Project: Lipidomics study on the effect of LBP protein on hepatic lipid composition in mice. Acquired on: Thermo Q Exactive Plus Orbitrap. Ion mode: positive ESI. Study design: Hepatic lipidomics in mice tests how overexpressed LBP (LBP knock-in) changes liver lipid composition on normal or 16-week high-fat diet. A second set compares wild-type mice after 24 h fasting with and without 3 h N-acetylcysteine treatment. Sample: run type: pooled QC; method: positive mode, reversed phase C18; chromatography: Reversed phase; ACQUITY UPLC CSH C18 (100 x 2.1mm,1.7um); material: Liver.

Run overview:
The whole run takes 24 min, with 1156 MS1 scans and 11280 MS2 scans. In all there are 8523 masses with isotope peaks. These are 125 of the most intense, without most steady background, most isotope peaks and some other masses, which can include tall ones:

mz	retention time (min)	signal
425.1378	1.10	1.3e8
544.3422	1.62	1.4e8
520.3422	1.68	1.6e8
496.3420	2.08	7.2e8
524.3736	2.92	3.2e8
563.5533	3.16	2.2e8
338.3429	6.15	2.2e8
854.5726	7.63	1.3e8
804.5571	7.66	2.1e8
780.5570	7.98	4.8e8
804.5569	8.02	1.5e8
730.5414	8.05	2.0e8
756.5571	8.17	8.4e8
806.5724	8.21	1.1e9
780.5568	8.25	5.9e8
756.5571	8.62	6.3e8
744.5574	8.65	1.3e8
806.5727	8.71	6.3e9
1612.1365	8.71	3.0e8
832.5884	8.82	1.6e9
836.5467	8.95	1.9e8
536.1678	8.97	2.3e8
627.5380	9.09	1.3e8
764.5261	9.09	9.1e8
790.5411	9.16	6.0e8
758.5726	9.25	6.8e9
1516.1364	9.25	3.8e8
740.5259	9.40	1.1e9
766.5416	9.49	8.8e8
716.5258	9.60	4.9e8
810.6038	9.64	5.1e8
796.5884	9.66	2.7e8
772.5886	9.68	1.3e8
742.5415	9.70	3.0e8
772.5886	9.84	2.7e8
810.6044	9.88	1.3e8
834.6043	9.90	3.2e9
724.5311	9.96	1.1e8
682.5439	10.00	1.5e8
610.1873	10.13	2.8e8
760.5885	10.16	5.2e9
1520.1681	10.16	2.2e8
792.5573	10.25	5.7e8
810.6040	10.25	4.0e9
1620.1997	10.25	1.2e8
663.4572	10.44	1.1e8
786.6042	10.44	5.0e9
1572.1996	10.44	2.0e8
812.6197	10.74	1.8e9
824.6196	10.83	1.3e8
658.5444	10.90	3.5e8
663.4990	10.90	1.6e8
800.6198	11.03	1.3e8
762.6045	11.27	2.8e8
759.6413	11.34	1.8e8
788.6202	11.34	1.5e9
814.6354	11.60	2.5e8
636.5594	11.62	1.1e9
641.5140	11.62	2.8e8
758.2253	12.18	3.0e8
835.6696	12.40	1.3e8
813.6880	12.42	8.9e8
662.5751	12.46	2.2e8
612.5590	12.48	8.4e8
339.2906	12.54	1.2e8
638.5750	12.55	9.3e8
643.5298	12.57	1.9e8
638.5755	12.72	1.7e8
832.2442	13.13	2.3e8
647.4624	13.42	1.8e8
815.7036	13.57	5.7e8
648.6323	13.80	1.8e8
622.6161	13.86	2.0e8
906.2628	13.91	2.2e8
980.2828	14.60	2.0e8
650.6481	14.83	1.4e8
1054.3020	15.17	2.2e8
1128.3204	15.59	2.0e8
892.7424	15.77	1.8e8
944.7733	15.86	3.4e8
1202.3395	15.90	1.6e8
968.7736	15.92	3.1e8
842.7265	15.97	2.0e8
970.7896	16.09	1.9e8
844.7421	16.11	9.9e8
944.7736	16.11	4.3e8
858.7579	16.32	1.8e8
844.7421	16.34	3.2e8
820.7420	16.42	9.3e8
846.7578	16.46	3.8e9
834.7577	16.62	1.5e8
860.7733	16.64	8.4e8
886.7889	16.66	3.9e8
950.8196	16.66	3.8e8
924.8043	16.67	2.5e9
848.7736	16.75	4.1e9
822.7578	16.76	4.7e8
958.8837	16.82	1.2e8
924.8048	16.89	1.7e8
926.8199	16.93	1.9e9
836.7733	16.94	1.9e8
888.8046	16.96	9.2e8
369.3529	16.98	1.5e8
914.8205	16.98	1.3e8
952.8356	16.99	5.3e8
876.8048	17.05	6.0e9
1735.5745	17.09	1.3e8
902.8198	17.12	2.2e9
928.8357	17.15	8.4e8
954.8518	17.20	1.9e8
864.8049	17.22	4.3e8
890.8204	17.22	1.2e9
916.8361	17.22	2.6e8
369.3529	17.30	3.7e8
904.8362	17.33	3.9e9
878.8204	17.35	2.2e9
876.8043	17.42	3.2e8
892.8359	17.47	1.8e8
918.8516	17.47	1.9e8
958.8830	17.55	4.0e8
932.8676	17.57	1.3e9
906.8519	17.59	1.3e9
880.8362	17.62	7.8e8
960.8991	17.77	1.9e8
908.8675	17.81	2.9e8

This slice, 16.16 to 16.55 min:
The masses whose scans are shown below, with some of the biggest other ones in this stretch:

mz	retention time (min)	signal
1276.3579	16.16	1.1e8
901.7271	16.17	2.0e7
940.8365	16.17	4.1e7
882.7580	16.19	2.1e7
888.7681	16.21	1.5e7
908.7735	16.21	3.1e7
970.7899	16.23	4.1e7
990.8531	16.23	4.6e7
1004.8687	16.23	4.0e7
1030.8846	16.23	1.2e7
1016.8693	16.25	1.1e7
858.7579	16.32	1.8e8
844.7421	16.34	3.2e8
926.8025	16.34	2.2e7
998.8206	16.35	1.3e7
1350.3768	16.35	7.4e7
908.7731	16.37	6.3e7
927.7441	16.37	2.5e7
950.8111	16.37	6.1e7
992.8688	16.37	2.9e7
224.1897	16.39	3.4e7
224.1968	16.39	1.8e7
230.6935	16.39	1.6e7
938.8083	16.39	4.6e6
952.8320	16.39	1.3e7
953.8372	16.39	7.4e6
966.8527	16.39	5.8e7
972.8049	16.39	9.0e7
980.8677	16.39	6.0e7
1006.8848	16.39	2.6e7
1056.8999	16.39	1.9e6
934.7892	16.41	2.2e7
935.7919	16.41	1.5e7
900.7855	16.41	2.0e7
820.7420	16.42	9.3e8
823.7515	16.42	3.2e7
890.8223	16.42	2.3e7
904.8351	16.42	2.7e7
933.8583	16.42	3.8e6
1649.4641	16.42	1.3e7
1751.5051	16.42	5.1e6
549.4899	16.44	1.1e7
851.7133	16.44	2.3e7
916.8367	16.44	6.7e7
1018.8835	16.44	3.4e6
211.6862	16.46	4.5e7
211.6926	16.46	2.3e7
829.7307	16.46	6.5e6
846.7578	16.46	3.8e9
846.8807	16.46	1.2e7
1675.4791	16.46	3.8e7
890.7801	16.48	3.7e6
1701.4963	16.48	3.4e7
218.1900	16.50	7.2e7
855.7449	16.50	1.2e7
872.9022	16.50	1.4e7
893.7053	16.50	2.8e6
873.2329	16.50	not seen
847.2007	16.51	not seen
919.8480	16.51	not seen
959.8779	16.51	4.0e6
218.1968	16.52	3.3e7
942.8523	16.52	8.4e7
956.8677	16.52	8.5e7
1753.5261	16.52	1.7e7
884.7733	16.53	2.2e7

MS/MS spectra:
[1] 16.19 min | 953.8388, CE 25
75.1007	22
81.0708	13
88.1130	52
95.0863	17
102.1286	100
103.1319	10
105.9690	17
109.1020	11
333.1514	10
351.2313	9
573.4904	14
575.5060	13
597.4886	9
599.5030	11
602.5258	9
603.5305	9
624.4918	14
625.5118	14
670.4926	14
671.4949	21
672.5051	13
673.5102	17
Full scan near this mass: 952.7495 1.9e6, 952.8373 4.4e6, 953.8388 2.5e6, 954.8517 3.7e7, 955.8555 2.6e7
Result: Ion formula probably C61H110NO6+. What was isolated is the M+1 isotope of that ion. Estimated probability 0.88.

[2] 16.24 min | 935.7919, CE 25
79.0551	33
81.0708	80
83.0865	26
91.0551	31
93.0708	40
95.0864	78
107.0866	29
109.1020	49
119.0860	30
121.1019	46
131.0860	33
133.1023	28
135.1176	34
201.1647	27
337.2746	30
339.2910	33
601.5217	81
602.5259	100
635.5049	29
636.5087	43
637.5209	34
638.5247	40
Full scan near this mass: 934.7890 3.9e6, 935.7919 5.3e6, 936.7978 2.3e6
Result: Ion formula probably C60H104NO6+. What was isolated is the M+1 isotope of that ion. Estimated probability 0.84.

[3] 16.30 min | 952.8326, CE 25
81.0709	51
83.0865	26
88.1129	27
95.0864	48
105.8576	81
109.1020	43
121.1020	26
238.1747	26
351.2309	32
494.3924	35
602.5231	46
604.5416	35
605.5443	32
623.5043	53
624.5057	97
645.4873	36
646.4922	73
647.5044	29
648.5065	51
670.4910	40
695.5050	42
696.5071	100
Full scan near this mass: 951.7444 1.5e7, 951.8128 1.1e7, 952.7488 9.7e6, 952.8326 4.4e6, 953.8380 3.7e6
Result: Ion formula probably C61H108NO6+. What was isolated is the M+2 isotope of that ion. The spectrum may be mixed.

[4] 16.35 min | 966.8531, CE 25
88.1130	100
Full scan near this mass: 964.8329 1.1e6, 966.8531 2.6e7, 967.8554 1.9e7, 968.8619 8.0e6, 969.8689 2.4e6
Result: Ion formula probably C62H112NO6+. This scan alone may not settle the call. Estimated probability 0.80.

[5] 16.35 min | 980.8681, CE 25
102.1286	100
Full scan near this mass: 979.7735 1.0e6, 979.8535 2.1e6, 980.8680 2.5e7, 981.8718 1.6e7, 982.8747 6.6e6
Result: Ion formula probably C63H114NO6+. Estimated probability 0.81.

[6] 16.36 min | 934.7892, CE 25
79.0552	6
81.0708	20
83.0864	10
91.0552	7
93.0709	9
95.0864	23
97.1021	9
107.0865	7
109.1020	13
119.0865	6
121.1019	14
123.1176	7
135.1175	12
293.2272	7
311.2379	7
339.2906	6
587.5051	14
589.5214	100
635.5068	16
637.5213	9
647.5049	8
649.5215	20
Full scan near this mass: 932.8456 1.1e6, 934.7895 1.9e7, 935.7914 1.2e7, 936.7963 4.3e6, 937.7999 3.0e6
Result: Ion formula probably C58H105NNaO6+. This ion alone may not settle the call. Estimated probability 0.86.
Fragment ions: 649.5215: C41H70NaO4+ | 647.5049: C41H68NaO4+ | 637.5213: C40H70NaO4+ | 635.5068: C40H68NaO4+ | 589.5214: C36H70NaO4+ | 587.5051: C36H68NaO4+ | 339.2906: C19H40NaO3+ | 311.2379: C20H32NaO+ | 135.1175: C10H15+ | 123.1176: C9H15+ | 119.0865: C9H11+ | 109.1020: C8H13+ | 107.0865: C8H11+ | 97.1021: C7H13+ | 95.0864: C7H11+ | 93.0709: C7H9+ | 91.0552: C7H7+ | 83.0864: C6H11+ | 81.0708: C6H9+ | 79.0552: C6H7+

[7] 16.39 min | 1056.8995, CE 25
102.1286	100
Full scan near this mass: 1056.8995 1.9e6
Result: Ion formula probably C69H118NO6+. Estimated probability 0.72.

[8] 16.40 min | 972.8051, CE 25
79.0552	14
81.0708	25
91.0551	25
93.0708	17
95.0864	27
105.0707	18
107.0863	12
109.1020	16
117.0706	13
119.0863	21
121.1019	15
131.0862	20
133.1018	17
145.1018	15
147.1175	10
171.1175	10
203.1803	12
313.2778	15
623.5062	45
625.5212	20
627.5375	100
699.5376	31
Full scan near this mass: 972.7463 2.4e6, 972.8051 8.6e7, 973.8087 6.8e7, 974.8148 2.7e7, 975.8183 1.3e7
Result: Lipid: TG 60:10 (C63H102O6, [M+NH4]+).
Fragment ions: 699.5376: C47H71O4+ | 627.5375: C41H71O4+ | 623.5062: C41H67O4+ | 313.2778: C22H35N+• | 203.1803: C15H23+ | 171.1175: C13H15+ | 147.1175: C11H15+ | 145.1018: C11H13+ | 133.1018: C10H13+ | 131.0862: C10H11+ | 119.0863: C9H11+ | 117.0706: C9H9+ | 109.1020: C8H13+ | 107.0863: C8H11+ | 105.0707: C8H9+ | 95.0864: C7H11+ | 93.0708: C7H9+ | 91.0551: C7H7+ | 81.0708: C6H9+ | 79.0552: C6H7+

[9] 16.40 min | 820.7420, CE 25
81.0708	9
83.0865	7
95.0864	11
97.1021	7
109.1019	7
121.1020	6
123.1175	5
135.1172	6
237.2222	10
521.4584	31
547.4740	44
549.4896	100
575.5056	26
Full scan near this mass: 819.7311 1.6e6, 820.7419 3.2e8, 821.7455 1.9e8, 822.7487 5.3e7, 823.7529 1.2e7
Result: Level 3: TG 48:2 | C51H94O6 | [M+NH4]+. Sum composition; the individual chains are not resolved.
Fragment ions: 135.1172: C10H15+ | 123.1175: C9H15+ | 109.1019: C8H13+ | 97.1021: C7H13+ | 95.0864: C7H11+ | 83.0865: C6H11+ | 81.0708: C6H9+

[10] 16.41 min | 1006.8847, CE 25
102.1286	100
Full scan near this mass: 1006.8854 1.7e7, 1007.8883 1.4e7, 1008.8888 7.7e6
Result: Ion formula probably C65H116NO6+. This scan alone may not settle the call. Estimated probability 0.78.
Fragment ions: 102.1286: C6H16N+

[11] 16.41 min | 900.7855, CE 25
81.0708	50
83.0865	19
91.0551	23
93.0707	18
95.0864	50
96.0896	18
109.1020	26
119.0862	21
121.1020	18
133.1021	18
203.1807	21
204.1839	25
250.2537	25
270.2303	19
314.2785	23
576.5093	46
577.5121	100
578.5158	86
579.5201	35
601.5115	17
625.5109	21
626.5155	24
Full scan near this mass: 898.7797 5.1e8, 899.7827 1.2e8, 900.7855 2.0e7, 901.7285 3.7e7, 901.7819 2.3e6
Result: Ion formula probably C57H104NO6+. What was isolated is the M+2 isotope of that ion. Estimated probability 0.54.

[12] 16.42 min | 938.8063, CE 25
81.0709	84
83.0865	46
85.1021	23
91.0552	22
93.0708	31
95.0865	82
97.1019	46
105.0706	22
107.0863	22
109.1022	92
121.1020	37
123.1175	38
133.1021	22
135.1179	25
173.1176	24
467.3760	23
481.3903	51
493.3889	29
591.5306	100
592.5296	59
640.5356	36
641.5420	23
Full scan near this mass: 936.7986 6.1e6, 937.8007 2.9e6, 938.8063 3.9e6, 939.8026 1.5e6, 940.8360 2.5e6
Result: Ion formula probably C60H106NO6+. What was isolated is the M+2 isotope of that ion. Estimated probability 0.54.

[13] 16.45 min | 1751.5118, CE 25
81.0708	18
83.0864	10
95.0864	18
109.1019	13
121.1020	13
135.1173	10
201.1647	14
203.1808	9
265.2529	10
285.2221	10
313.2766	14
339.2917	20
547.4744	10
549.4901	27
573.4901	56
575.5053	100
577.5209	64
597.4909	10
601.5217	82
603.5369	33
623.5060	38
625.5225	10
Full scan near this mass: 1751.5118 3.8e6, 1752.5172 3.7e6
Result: Composition C112H200NO12+; not identified further. This ion alone may not settle the call. Some main peaks are unassigned, so the spectrum may be mixed.

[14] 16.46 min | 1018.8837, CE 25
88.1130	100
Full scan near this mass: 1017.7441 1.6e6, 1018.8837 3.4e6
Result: Ion formula probably C66H116NO6+. Estimated probability 0.83. Likely class: Glycerolipids.

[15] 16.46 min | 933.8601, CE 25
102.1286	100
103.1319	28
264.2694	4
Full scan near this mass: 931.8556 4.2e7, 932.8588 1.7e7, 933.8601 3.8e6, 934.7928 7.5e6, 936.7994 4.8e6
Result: Ion formula probably C58H113N2O6+. This ion alone may not settle the call. Estimated probability 0.72.
Fragment ions: 102.1286: C6H16N+

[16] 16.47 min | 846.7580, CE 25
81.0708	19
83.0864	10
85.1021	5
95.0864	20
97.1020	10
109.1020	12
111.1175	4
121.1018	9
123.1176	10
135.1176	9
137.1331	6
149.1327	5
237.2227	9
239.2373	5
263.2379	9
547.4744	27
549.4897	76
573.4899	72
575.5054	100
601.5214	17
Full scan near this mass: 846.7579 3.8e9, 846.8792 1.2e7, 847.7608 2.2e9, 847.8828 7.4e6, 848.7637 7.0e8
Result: Level 3: TG 50:3 | C53H96O6 | [M+NH4]+. Sum composition; the individual chains are not resolved.
Fragment ions: 547.4744: C35H63O4+ | 237.2227: C16H29O+ | 149.1327: C11H17+ | 137.1331: C10H17+ | 135.1176: C10H15+ | 123.1176: C9H15+ | 111.1175: C8H15+ | 109.1020: C8H13+ | 97.1020: C7H13+ | 95.0864: C7H11+ | 85.1021: C6H13+ | 83.0864: C6H11+ | 81.0708: C6H9+

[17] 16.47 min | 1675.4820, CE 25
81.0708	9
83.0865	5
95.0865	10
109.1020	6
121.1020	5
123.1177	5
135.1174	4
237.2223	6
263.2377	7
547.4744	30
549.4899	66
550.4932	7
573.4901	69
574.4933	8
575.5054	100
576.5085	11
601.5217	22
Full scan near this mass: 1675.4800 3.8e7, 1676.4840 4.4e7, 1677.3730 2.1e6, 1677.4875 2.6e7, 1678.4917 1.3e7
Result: Comes out with scan 16, and together they fit one molecule, C53H96O6, as [M+NH4]+ there and [2M+NH4]+ here. The ion is then C106H196NO12+.

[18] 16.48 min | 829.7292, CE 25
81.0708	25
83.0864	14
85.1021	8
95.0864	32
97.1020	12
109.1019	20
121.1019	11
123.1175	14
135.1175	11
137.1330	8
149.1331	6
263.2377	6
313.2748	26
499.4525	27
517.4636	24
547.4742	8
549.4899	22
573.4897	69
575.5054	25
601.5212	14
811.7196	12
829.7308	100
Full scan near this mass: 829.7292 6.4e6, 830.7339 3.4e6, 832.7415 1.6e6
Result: Elutes with scan 16, and together they fit one molecule, C53H96O6, as [M+NH4]+ there and [M+H]+ here. The ion is then C53H97O6+.

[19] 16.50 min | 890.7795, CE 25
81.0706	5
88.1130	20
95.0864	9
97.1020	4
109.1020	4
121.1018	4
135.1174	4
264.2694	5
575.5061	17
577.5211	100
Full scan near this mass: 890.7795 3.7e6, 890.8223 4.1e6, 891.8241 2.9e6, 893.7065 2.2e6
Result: Composition C55H104NO7+; not identified further. The spectrum may be mixed.

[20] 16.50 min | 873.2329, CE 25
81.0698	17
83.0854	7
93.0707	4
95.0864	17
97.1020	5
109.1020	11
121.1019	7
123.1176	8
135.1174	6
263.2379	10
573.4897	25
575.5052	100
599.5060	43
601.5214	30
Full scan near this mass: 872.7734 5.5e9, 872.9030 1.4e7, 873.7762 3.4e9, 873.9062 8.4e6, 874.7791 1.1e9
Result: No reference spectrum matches. No confident formula. Low-mass fragments fit 135.1174 C10H15+, 123.1176 C9H15+, 109.1020 C8H13+, 95.0864 C7H11+.

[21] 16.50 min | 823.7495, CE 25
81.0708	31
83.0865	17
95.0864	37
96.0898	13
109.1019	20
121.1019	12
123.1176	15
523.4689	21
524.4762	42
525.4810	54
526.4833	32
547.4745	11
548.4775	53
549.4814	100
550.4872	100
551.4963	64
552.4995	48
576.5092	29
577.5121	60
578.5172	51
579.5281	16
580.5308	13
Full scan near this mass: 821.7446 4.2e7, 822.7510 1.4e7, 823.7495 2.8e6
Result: Ion formula probably C50H99N2O6+. Estimated probability 0.58.
Fragment ions: 578.5172: C36H68NO4+ | 577.5121: C36H67NO4+• | 550.4872: C34H64NO4+ | 549.4814: C34H63NO4+• | 547.4745: C30H63N2O6+ | 123.1176: C9H15+ | 109.1019: C8H13+ | 95.0864: C7H11+ | 83.0865: C6H11+ | 81.0708: C6H9+

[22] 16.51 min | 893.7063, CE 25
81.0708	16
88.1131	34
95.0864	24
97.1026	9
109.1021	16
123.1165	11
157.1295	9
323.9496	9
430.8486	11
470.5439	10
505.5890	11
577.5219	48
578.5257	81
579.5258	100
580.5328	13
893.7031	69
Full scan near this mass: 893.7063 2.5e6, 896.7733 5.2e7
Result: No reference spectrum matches. No confident formula. Low-mass fragments fit 109.1021 C8H13+, 97.1026 C7H13+, 95.0864 C7H11+, 88.1131 C5H14N+, 81.0708 C6H9+.

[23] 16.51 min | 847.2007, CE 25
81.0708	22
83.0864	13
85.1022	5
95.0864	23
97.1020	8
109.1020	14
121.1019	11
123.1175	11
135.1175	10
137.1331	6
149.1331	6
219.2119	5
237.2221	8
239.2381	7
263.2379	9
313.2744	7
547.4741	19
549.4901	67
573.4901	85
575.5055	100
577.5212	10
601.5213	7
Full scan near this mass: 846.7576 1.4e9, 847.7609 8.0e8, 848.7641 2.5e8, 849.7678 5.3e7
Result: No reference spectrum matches. No confident formula. Low-mass fragments fit 149.1331 C11H17+, 137.1331 C10H17+, 135.1175 C10H15+, 123.1175 C9H15+, 109.1020 C8H13+, 97.1020 C7H13+, 95.0864 C7H11+, 85.1022 C6H13+, 83.0864 C6H11+, 81.0708 C6H9+.

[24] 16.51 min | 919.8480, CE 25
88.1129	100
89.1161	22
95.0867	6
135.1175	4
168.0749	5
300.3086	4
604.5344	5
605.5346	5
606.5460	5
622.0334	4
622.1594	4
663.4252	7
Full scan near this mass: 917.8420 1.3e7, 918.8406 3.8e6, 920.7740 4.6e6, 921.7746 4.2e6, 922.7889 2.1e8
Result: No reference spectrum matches. No confident formula. Low-mass fragments fit 95.0867 C7H11+, 88.1129 C5H14N+.

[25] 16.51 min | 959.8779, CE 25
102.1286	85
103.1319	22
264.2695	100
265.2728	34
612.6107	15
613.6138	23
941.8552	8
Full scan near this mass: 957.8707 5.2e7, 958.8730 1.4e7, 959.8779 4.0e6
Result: Ion formula probably C60H115N2O6+. This ion alone may not settle the call.

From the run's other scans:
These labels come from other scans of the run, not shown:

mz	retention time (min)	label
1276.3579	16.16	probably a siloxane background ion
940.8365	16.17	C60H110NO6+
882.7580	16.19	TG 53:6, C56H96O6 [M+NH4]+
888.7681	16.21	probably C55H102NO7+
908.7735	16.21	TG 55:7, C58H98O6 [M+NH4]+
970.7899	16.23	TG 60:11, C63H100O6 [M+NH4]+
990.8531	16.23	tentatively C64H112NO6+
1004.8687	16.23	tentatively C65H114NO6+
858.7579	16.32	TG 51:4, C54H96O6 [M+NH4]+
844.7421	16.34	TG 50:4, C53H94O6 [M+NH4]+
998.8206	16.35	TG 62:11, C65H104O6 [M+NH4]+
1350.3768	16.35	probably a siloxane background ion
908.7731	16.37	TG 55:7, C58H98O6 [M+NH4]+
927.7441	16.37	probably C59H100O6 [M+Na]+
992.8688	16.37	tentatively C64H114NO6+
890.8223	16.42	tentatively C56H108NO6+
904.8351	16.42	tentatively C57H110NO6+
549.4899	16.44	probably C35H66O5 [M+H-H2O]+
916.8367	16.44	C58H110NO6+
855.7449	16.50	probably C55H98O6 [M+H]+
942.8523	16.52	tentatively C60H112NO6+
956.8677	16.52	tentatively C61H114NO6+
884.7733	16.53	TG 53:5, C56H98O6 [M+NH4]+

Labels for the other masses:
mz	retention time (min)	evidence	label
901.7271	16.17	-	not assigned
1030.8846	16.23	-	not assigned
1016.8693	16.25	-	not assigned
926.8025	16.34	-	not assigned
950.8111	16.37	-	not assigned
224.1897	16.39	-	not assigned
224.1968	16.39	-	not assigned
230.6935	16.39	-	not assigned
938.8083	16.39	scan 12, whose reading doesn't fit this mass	not assigned
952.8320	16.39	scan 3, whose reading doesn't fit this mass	not assigned
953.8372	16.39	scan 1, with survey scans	probably an isotope peak of 952.8320
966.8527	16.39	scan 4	tentatively C62H112NO6+
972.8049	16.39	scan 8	TG 60:10, C63H102O6 [M+NH4]+
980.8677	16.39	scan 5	tentatively C63H114NO6+
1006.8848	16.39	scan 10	tentatively C65H116NO6+
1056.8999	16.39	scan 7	tentatively C69H118NO6+
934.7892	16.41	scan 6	tentatively C58H105NNaO6+
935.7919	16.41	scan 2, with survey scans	probably an isotope peak of 934.7892
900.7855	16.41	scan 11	perhaps an isotope peak of C57H104NO6+
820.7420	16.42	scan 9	TG 48:2, C51H94O6 [M+NH4]+
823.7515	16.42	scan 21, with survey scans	probably an isotope peak of 820.7420, and not the ion that its scan alone suggests
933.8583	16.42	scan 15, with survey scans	probably an isotope peak of 930.8519, and not the ion that its scan alone suggests
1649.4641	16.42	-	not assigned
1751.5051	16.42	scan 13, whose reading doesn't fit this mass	not assigned
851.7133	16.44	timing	probably [M+Na]+ of the molecule that gives 846.7578 (TG 50:3)
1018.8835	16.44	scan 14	tentatively C66H116NO6+
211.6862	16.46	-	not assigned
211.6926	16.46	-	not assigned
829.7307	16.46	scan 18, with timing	probably [M+H]+ of the molecule that gives 846.7578 (TG 50:3)
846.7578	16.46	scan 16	TG 50:3, C53H96O6 [M+NH4]+
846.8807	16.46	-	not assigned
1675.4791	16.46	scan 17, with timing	probably [2M+NH4]+ of the molecule that gives 846.7578 (TG 50:3)
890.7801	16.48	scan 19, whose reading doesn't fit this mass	not assigned
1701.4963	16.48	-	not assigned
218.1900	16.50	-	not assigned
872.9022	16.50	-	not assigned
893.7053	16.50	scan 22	not assigned
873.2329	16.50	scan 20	not assigned
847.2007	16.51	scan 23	not assigned
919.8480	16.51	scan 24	not assigned
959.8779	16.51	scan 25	tentatively C60H115N2O6+
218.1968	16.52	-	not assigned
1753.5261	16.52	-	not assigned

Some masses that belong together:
- At 16.46 min, 4 masses probably come from one molecule, TG 50:3 (C53H96O6): 846.7578 [M+NH4]+, 829.7307 [M+H]+, 851.7133 [M+Na]+ and 1675.4791 [2M+NH4]+.